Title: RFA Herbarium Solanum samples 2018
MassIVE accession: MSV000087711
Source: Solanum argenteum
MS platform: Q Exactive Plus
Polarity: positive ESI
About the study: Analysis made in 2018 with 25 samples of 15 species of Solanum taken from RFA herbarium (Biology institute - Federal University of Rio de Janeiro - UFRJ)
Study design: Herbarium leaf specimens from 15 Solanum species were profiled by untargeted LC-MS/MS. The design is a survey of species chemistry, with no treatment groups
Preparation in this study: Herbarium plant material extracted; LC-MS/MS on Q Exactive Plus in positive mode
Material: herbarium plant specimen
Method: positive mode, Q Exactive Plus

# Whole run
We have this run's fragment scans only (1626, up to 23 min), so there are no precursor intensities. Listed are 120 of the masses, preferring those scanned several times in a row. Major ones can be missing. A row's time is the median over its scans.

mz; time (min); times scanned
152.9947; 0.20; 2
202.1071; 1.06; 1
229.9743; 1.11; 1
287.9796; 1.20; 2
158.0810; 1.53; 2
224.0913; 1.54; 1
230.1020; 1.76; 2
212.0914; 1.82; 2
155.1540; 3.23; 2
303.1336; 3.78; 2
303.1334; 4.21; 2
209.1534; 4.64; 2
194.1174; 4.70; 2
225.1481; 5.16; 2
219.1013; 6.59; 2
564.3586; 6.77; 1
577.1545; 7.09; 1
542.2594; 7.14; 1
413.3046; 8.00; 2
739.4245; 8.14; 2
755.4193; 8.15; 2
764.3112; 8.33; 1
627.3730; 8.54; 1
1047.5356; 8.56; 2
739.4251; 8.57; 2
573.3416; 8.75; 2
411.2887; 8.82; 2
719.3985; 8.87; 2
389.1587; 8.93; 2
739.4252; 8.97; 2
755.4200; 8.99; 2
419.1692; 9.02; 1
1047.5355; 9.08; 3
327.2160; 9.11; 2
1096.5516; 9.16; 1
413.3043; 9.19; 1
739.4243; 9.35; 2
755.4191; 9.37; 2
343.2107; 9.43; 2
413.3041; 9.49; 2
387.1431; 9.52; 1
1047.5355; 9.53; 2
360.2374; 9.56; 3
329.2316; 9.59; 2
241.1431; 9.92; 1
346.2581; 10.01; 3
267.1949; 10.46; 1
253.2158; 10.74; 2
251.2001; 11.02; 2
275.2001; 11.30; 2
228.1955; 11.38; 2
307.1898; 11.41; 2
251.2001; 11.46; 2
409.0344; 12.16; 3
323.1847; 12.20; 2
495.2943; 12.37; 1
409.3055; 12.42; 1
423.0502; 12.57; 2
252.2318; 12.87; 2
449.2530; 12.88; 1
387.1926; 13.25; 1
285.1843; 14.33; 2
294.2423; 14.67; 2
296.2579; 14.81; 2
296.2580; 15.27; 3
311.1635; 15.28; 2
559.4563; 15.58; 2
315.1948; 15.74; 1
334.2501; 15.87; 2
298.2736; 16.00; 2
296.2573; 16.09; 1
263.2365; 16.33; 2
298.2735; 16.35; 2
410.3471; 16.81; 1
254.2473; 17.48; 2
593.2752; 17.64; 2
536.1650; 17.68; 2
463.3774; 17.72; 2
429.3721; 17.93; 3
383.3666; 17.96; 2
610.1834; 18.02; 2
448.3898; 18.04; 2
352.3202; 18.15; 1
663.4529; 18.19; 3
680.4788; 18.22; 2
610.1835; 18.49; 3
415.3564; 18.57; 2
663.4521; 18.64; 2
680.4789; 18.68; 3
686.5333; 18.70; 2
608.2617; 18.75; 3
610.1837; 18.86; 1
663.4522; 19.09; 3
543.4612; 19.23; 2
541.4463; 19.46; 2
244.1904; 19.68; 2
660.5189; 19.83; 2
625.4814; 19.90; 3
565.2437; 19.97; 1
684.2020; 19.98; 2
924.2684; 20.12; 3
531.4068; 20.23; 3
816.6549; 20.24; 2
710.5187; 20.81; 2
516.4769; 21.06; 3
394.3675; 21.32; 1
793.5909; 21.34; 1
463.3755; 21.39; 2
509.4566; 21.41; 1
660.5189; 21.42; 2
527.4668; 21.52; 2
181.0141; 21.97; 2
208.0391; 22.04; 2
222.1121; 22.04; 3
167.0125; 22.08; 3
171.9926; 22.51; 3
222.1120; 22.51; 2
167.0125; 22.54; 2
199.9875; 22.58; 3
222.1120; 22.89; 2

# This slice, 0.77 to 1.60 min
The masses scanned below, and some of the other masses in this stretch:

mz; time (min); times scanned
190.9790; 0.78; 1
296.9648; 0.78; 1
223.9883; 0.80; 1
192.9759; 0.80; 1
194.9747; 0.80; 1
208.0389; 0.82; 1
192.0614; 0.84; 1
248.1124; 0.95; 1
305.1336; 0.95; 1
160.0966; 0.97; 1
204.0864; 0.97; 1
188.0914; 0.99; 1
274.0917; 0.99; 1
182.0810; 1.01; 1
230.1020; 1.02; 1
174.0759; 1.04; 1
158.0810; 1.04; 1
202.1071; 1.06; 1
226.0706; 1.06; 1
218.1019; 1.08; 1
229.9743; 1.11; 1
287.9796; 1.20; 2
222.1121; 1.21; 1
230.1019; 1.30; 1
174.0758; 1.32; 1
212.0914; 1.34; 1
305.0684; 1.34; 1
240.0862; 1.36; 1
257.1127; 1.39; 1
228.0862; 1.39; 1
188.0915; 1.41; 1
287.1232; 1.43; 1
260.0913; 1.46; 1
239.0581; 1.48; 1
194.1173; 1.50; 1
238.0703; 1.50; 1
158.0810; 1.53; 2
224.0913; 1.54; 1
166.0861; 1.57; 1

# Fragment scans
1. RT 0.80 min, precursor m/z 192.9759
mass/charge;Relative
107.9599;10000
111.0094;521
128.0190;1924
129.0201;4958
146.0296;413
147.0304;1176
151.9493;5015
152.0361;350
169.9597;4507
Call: Probably not a sample metabolite as such: calcium adduct ion, CaC3H4N3O3Na+.

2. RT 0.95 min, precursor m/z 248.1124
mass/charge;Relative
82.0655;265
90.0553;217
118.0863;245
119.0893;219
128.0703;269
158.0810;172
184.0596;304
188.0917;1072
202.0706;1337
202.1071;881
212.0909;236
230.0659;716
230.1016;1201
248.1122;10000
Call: Assigned ions: 230.1016 C10H16NO5+, 202.0706 C8H12NO5+, 188.0917 C8H14NO4+. Likely formula C10H17NO6 ([M+H]+, ion C10H18NO6+). Likely class: Carboxylic acids and derivatives.

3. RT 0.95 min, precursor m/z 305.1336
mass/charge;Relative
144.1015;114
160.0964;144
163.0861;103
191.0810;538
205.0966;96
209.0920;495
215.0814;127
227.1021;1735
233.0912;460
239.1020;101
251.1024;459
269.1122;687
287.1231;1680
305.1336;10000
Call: Neutral losses: H2O to 287.1231, 2 H2O to 269.1122, 3 H2O to 251.1024. Fragment formulas: 287.1231 C12H19N2O6+, 269.1122 C12H17N2O5+, 227.1021 C10H15N2O4+. [M+H]+ of C12H20N2O7; probably Deoxyfructosazine, OCC(O)C(O)Cc1cnc(C(O)C(O)C(O)CO)cn1 or a near isomer. Likely class: Diazines.
Structure candidates for C12H20N2O7 [M+H]+, most likely first:
- Deoxyfructosazine, OCC(O)C(O)Cc1cnc(C(O)C(O)C(O)CO)cn1 0.11
- OCC(O)C(O)Cc1cncc(C(O)C(O)C(O)CO)n1 0.11
- not listed 0.78

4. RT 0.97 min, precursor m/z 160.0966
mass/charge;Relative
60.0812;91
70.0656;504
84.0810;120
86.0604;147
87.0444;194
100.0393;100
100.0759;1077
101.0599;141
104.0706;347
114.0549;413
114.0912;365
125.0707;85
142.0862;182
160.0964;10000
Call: Fragment formulas: 114.0549 C5H8NO2+, 100.0759 C5H10NO+, 70.0656 C4H8N+. Likely formula C7H13NO3 ([M+H]+, ion C7H14NO3+).

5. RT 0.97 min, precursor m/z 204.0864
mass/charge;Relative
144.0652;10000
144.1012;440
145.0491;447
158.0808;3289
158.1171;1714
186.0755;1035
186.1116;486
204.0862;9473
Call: Assigned product ions: 186.0755 C8H12NO4+, 158.0808 C7H12NO3+, 145.0491 C6H9O4+, 144.0652 C6H10NO3+. Likely formula C8H13NO5 ([M+H]+, ion C8H14NO5+). Likely class: Carboxylic acids and derivatives.
Structure candidates for C8H13NO5 [M+H]+, most likely first:
- N2-Acetyl-aminoadipate, CC(=O)NC(CCCC(=O)O)C(=O)O 0.17
- 2-[acetyl(methyl)amino]pentanedioic acid, CC(=O)N(C)C(CCC(=O)O)C(=O)O 0.04
- not listed 0.79

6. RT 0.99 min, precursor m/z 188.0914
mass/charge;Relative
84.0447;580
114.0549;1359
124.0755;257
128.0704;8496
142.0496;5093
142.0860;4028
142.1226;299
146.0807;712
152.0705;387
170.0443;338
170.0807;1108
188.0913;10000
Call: Assigned ions: 142.0860 C7H12NO2+, 142.0496 C6H8NO3+, 128.0704 C6H10NO2+, 114.0549 C5H8NO2+. Likely formula C8H13NO4 ([M+H]+, ion C8H14NO4+). Likely class: Carboxylic acids and derivatives.
Structure candidates for C8H13NO4 [M+H]+, most likely first:
- 1-(2-carboxyethyl)pyrrolidine-2-carboxylic acid, O=C(O)CCN1CCCC1C(=O)O 0.50
- not listed 0.50

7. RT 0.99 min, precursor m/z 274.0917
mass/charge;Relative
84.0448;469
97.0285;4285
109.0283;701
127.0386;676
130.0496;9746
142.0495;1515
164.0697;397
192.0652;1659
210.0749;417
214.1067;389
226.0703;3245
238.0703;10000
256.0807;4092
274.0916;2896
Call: Fragment formulas: 238.0703 C11H12NO5+, 130.0496 C5H8NO3+. The ion is C11H16NO7+. Likely class: Carboxylic acids and derivatives.
Structure candidates for C11H17NO8 [M+H-H2O]+, most likely first:
- N-Fructosyl pyroglutamate, O=C(O)C1CCC(=O)N1CC1(O)OC(CO)C(O)C1O 0.12
- O=C(O)C1CCC(=O)N1CC1(O)OCC(O)C(O)C1O 0.07
- O=C(CN1C(=O)CCC1C(=O)O)C(O)C(O)C(O)CO 0.04
- not listed 0.77

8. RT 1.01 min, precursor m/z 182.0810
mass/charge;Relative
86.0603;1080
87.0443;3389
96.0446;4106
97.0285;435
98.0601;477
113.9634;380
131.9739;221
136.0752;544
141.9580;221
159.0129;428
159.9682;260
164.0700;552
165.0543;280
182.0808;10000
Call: Assigned product ions: 164.0700 C9H10NO2+, 96.0446 C5H6NO+, 87.0443 C4H7O2+, 86.0603 C4H8NO+. The ion is C9H12NO3+. Possibly formed in the source.

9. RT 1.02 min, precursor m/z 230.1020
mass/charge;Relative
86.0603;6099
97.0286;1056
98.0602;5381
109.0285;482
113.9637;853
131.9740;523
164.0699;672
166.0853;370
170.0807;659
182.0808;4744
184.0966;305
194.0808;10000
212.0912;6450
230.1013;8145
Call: Elutes with scan 2, and the two masses fit one molecule, C10H17NO6, as [M+H]+ there and [M+H-H2O]+ here. That would make the ion C10H16NO5+.

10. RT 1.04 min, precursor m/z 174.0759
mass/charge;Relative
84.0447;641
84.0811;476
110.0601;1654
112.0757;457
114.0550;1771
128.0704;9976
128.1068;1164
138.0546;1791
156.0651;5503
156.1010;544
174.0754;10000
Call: Fragments: 156.0651 C7H10NO3+, 138.0546 C7H8NO2+, 128.0704 C6H10NO2+, 114.0550 C5H8NO2+. The ion is C7H12NO4+. Likely class: Carboxylic acids and derivatives.

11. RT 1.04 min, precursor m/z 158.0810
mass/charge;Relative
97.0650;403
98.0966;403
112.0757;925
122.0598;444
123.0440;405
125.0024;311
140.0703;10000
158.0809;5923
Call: Peaks explained: 140.0703 C7H10NO2+, 123.0440 C7H7O2+, 122.0598 C7H8NO+, 112.0757 C6H10NO+, 97.0650 C6H9O+. The ion is C7H12NO3+.

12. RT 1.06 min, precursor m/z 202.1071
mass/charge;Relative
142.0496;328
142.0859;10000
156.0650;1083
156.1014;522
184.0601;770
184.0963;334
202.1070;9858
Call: Fragment formulas: 156.0650 C7H10NO3+, 142.0859 C7H12NO2+. The ion is C9H16NO4+. Likely class: Carboxylic acids and derivatives.

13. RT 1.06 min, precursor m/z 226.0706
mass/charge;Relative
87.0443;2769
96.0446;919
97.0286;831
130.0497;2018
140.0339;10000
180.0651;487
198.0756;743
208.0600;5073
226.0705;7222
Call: Assigned ions: 208.0600 C10H10NO4+, 140.0339 C6H6NO3+, 130.0497 C5H8NO3+, 87.0443 C4H7O2+. The ion is C10H12NO5+.

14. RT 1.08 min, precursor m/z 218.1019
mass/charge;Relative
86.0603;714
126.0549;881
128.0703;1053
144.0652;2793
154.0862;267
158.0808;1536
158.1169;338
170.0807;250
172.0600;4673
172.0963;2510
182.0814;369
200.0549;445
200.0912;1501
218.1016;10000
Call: Assigned ions: 172.0963 C8H14NO3+, 172.0600 C7H10NO4+, 144.0652 C6H10NO3+. Likely formula C9H15NO5 ([M+H]+, ion C9H16NO5+). Likely class: Carboxylic acids and derivatives.
Structure candidates for C9H15NO5 [M+H]+, most likely first:
- CCC(C(=O)O)N1CC(O)CC1C(=O)O 0.17
- CC(O)C(C(=O)O)N1CCCC1C(=O)O (in silico) 0.04
- not listed 0.79

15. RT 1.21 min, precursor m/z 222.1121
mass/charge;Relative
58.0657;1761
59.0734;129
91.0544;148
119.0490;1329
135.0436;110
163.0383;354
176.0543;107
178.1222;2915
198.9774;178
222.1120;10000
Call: Assigned product ions: 178.1222 C11H16NO+, 163.0383 C9H7O3+, 119.0490 C8H7O+, 58.0657 C3H8N+. The ion is C12H16NO3+.
Structure candidates for C12H16NO3 [M]+, most likely first:
- C[N+](C)(C)CC(=O)c1ccc(C(=O)O)cc1 (in silico) 0.09
- C[N+](C)(C)C(C(=O)O)C(=O)c1ccccc1 (in silico) 0.07
- not listed 0.84

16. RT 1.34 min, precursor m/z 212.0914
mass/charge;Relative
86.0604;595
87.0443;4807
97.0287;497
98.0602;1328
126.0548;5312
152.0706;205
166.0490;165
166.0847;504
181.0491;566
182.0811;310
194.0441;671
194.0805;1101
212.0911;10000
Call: Peaks explained: 126.0548 C6H8NO2+, 98.0602 C5H8NO+, 87.0443 C4H7O2+. The ion is C10H14NO4+.

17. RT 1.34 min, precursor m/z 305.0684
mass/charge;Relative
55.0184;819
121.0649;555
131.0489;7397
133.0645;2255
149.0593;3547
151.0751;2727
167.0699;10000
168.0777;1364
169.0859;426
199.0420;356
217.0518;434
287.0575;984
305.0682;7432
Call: Formula candidates: C12H17O7S+ 0.83; C15H14ClN2O3+ 0.16. Top candidate: [M+H]+ of C12H16O7S. Assuming C12H17O7S+: fragments: 167.0699 C9H11O3+, 151.0751 C9H11O2+, 149.0593 C9H9O2+, 131.0489 C9H7O+.

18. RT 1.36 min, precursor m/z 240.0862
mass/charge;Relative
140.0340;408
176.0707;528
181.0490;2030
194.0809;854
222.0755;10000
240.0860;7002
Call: Assigned product ions: 222.0755 C11H12NO4+, 194.0809 C10H12NO3+, 181.0490 C9H9O4+, 176.0707 C10H10NO2+, 140.0340 C6H6NO3+. Likely formula C11H13NO5 ([M+H]+, ion C11H14NO5+). Likely class: Carboxylic acids and derivatives.

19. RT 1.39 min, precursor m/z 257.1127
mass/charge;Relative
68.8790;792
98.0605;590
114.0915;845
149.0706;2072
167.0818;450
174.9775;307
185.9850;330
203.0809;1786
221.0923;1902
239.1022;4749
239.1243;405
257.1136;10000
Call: Assigned ions: 239.1022 C11H15N2O4+, 221.0923 C11H13N2O3+, 203.0809 C11H11N2O2+, 149.0706 C8H9N2O+, 114.0915 C6H12NO+, 98.0605 C5H8NO+. Likely formula C11H16N2O5 ([M+H]+, ion C11H17N2O5+).

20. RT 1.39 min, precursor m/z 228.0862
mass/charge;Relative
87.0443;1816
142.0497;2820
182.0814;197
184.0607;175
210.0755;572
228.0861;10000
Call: Fragment formulas: 210.0755 C10H12NO4+, 142.0497 C6H8NO3+, 87.0443 C4H7O2+. Likely formula C10H13NO5 ([M+H]+, ion C10H14NO5+).

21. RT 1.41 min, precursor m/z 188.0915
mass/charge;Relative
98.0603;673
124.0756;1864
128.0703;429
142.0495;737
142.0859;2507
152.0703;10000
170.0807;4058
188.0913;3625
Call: Assigned ions: 170.0807 C8H12NO3+, 152.0703 C8H10NO2+, 142.0859 C7H12NO2+. Likely formula C8H13NO4 ([M+H]+, ion C8H14NO4+).
Structure candidates, most likely first:
- 2-(cyclopropylamino)pentanedioic acid, O=C(O)CCC(NC1CC1)C(=O)O as [M+H]+ 0.22
- 2-(3-hydroxypropylamino)pentanedioic acid, O=C(O)CCC(NCCCO)C(=O)O as [M+H-H2O]+ 0.12
- 1-(3-hydroxypropyl)-5-oxopyrrolidine-2-carboxylic acid, O=C(O)C1CCC(=O)N1CCCO as [M+H]+ 0.09
- 2-(prop-2-enylamino)pentanedioic acid, C=CCNC(CCC(=O)O)C(=O)O as [M+H]+ 0.05
- not listed 0.52

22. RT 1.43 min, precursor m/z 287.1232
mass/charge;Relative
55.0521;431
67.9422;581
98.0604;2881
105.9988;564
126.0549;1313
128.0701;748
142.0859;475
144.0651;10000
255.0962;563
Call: Fragment formulas: 144.0651 C6H10NO3+, 142.0859 C7H12NO2+, 128.0701 C6H10NO2+, 126.0549 C6H8NO2+, 98.0604 C5H8NO+. The ion is C12H19N2O6+.

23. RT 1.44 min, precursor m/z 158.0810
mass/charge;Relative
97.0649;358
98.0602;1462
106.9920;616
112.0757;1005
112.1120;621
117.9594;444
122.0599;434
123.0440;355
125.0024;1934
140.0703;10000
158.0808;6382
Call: Peaks explained: 140.0703 C7H10NO2+, 122.0599 C7H8NO+, 112.0757 C6H10NO+, 98.0602 C5H8NO+. The ion is C7H12NO3+.
Structure candidates for C7H11NO3 [M+H]+, most likely first:
- 3-(5-oxopyrrolidin-2-yl)propanoic acid, O=C(O)CCC1CCC(=O)N1 0.28
- 2-methyl-6-oxopiperidine-3-carboxylic acid, CC1NC(=O)CCC1C(=O)O 0.04
- not listed 0.68

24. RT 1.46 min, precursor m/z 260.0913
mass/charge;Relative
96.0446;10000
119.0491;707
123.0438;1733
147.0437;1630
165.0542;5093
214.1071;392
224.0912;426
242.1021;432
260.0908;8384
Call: Assigned ions: 165.0542 C9H9O3+, 123.0438 C7H7O2+, 96.0446 C5H6NO+. Likely formula C14H14NO4 ([M]+, ion C14H14NO4+).
Structure candidates for C14H14NO4 [M]+, most likely first:
- O=C(O)C(Cc1ccc(O)cc1)[n+]1cccc(O)c1 (in silico) 0.22
- not listed 0.78

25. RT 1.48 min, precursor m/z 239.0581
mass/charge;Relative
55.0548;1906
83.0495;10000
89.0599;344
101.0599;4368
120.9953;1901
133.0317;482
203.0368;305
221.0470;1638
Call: Fragments: 120.9953 C3H5O3S+, 101.0599 C5H9O2+, 83.0495 C5H7O+, 55.0548 C4H7+. Likely formula C8H14O6S ([M+H]+, ion C8H15O6S+).

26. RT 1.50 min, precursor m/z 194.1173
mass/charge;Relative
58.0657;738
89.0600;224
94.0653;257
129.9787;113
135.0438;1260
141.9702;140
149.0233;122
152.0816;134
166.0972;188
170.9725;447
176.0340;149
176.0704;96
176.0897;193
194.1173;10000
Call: Assigned ions: 135.0438 C8H7O2+, 58.0657 C3H8N+. Likely formula C11H15NO2 ([M+H]+, ion C11H16NO2+).

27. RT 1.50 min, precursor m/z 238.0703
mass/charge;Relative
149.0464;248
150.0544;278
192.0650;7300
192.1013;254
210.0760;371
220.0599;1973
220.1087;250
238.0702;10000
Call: Fragments: 220.0599 C11H10NO4+, 192.0650 C10H10NO3+. Likely formula C11H11NO5 ([M+H]+, ion C11H12NO5+).

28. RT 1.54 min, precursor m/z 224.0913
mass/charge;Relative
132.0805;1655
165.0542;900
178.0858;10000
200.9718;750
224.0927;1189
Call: Peaks explained: 178.0858 C10H12NO2+, 165.0542 C9H9O3+, 132.0805 C9H10N+. Likely formula C11H13NO4 ([M+H]+, ion C11H14NO4+). Likely class: Carboxylic acids and derivatives.
Structure candidates for C11H13NO4 [M+H]+, most likely first:
- 2-(carboxymethylamino)-3-phenylpropanoic acid, O=C(O)CNC(Cc1ccccc1)C(=O)O 0.35
- not listed 0.65

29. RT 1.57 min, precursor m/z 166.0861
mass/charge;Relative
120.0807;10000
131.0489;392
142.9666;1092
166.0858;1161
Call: The ion is C9H12NO2+. Likely class: Carboxylic acids and derivatives.

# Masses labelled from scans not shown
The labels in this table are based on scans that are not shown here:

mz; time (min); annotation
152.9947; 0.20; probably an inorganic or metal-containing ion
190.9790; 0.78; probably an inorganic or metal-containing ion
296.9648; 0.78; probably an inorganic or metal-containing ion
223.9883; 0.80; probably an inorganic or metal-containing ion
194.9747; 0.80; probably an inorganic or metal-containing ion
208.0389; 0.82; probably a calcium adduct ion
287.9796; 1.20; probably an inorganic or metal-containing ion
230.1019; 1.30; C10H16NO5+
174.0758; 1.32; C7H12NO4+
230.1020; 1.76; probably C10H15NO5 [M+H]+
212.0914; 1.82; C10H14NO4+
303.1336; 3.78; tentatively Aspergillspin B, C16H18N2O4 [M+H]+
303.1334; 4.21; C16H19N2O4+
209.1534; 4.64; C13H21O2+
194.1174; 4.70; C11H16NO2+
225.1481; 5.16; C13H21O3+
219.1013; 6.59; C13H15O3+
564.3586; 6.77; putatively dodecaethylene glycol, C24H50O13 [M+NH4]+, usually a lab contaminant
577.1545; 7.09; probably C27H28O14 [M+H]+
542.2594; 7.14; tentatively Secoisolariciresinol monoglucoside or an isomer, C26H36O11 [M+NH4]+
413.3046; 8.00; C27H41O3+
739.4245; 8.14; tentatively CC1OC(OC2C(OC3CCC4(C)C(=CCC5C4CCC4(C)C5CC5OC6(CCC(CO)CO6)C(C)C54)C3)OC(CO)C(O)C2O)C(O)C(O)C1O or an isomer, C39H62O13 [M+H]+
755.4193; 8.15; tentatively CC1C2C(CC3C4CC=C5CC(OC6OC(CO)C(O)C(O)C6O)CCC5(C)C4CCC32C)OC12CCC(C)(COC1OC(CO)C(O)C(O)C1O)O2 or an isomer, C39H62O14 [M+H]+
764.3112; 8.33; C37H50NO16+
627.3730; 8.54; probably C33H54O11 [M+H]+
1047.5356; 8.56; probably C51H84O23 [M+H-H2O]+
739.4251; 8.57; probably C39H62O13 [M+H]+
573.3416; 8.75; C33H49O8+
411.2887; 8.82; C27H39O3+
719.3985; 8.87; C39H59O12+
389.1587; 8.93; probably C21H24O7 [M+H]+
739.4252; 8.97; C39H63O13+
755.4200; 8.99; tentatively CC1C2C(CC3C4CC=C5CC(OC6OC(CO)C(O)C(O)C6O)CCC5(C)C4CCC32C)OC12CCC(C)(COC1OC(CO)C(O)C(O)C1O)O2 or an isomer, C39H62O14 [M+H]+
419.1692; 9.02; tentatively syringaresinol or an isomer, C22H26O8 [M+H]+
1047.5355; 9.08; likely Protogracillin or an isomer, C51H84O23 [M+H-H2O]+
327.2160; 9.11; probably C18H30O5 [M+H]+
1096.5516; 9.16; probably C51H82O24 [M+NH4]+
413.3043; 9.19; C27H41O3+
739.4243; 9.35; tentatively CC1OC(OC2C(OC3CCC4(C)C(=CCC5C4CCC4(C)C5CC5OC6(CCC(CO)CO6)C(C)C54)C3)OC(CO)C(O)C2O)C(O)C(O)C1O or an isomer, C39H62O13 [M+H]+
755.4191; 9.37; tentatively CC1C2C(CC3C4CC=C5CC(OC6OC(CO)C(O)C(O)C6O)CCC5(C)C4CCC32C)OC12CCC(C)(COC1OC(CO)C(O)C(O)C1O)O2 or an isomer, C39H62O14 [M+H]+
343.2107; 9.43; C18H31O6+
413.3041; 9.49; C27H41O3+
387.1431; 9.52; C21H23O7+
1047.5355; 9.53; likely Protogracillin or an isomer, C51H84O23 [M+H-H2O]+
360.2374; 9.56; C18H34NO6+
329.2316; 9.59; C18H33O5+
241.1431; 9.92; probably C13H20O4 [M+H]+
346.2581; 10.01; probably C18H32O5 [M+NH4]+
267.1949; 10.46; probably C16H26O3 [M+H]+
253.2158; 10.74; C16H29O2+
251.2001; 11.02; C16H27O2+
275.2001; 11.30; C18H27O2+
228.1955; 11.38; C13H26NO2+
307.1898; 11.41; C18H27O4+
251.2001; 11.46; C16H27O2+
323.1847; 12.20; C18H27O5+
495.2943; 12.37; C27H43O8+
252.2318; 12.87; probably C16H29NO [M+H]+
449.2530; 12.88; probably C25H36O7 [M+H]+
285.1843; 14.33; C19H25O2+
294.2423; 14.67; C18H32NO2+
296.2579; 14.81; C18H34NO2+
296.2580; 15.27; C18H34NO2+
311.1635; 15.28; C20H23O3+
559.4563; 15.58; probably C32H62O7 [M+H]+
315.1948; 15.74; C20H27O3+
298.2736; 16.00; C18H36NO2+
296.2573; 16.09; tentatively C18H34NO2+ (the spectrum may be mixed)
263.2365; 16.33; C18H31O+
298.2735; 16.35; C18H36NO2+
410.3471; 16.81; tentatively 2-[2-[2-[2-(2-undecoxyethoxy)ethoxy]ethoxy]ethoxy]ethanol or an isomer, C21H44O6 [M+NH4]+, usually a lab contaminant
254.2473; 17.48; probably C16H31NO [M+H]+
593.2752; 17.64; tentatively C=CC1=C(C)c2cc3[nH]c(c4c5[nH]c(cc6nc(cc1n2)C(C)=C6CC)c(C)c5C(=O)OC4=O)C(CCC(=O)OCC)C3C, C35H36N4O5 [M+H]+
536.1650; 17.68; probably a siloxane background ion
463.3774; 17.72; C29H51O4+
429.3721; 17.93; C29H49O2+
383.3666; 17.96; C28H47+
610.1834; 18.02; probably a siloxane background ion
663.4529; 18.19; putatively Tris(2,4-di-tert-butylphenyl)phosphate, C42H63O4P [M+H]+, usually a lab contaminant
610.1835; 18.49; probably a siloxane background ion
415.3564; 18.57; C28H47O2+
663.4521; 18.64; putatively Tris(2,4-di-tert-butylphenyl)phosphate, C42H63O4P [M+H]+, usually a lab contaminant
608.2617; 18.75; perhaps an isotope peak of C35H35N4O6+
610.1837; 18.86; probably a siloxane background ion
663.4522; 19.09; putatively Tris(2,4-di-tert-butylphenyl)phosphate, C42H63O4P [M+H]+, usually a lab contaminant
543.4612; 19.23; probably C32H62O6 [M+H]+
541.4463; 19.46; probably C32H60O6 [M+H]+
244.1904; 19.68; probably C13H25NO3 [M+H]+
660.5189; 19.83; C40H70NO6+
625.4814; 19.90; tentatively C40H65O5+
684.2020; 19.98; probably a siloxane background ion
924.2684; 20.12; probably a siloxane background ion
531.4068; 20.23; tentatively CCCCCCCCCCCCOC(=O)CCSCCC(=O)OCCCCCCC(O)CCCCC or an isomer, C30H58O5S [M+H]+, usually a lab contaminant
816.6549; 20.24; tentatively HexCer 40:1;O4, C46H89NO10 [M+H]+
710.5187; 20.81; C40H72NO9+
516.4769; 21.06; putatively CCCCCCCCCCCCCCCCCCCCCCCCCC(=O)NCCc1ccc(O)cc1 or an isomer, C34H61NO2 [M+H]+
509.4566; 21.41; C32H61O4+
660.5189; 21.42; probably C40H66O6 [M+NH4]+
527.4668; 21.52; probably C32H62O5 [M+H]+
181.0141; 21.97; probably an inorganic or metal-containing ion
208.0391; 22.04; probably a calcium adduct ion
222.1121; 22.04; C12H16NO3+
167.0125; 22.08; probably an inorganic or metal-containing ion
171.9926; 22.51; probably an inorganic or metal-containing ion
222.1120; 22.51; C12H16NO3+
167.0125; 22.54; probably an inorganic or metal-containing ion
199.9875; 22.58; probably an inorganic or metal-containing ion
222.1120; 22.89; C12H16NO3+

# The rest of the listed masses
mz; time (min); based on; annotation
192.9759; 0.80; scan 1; probably a calcium adduct ion
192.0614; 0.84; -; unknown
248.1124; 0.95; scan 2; probably C10H17NO6 [M+H]+
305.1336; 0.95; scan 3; likely Deoxyfructosazine or an isomer, C12H20N2O7 [M+H]+
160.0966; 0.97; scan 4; probably C7H13NO3 [M+H]+
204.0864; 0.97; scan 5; probably C8H13NO5 [M+H]+
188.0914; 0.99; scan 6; probably C8H13NO4 [M+H]+
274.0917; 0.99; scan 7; C11H16NO7+
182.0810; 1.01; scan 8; C9H12NO3+
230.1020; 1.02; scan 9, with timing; probably [M+H-H2O]+ of the molecule that gives 248.1124 (C10H17NO6)
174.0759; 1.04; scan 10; C7H12NO4+
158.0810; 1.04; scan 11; C7H12NO3+
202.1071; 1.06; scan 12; C9H16NO4+
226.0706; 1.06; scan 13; C10H12NO5+
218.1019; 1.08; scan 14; probably C9H15NO5 [M+H]+
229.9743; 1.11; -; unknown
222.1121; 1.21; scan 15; C12H16NO3+
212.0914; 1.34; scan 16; C10H14NO4+
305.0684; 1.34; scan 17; unknown
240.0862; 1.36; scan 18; probably C11H13NO5 [M+H]+
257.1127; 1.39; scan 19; probably C11H16N2O5 [M+H]+
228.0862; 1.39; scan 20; probably C10H13NO5 [M+H]+
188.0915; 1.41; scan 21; probably C8H13NO4 [M+H]+
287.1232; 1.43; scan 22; C12H19N2O6+
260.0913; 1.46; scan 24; probably C14H14NO4 [M]+
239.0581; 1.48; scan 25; probably C8H14O6S [M+H]+
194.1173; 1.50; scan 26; probably C11H15NO2 [M+H]+
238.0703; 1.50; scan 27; probably C11H11NO5 [M+H]+
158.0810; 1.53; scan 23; C7H12NO3+
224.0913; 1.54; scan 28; probably C11H13NO4 [M+H]+
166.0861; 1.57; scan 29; C9H12NO2+
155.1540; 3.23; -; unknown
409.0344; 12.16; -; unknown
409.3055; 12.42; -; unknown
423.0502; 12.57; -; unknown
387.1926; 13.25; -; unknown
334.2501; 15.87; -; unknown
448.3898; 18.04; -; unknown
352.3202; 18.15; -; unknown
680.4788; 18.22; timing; probably [M+NH4]+ of the molecule that gives 663.4529 (putatively Tris(2,4-di-tert-butylphenyl)phosphate), usually a lab contaminant
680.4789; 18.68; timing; probably [M+NH4]+ of the molecule that gives 663.4521 (putatively Tris(2,4-di-tert-butylphenyl)phosphate), usually a lab contaminant
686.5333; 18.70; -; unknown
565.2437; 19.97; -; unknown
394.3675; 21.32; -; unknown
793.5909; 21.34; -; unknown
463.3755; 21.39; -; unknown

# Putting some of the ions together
- At 0.95 min, 2 masses probably come from one molecule, C10H17NO6: 248.1124 [M+H]+ and 230.1020 [M+H-H2O]+.
- At 18.19 min, 2 masses probably come from one molecule, putatively Tris(2,4-di-tert-butylphenyl)phosphate (C42H63O4P), usually a lab contaminant: 663.4529 [M+H]+ and 680.4788 [M+NH4]+.
- At 18.64 min, 2 masses probably come from one molecule, putatively Tris(2,4-di-tert-butylphenyl)phosphate (C42H63O4P), usually a lab contaminant: 663.4521 [M+H]+ and 680.4789 [M+NH4]+.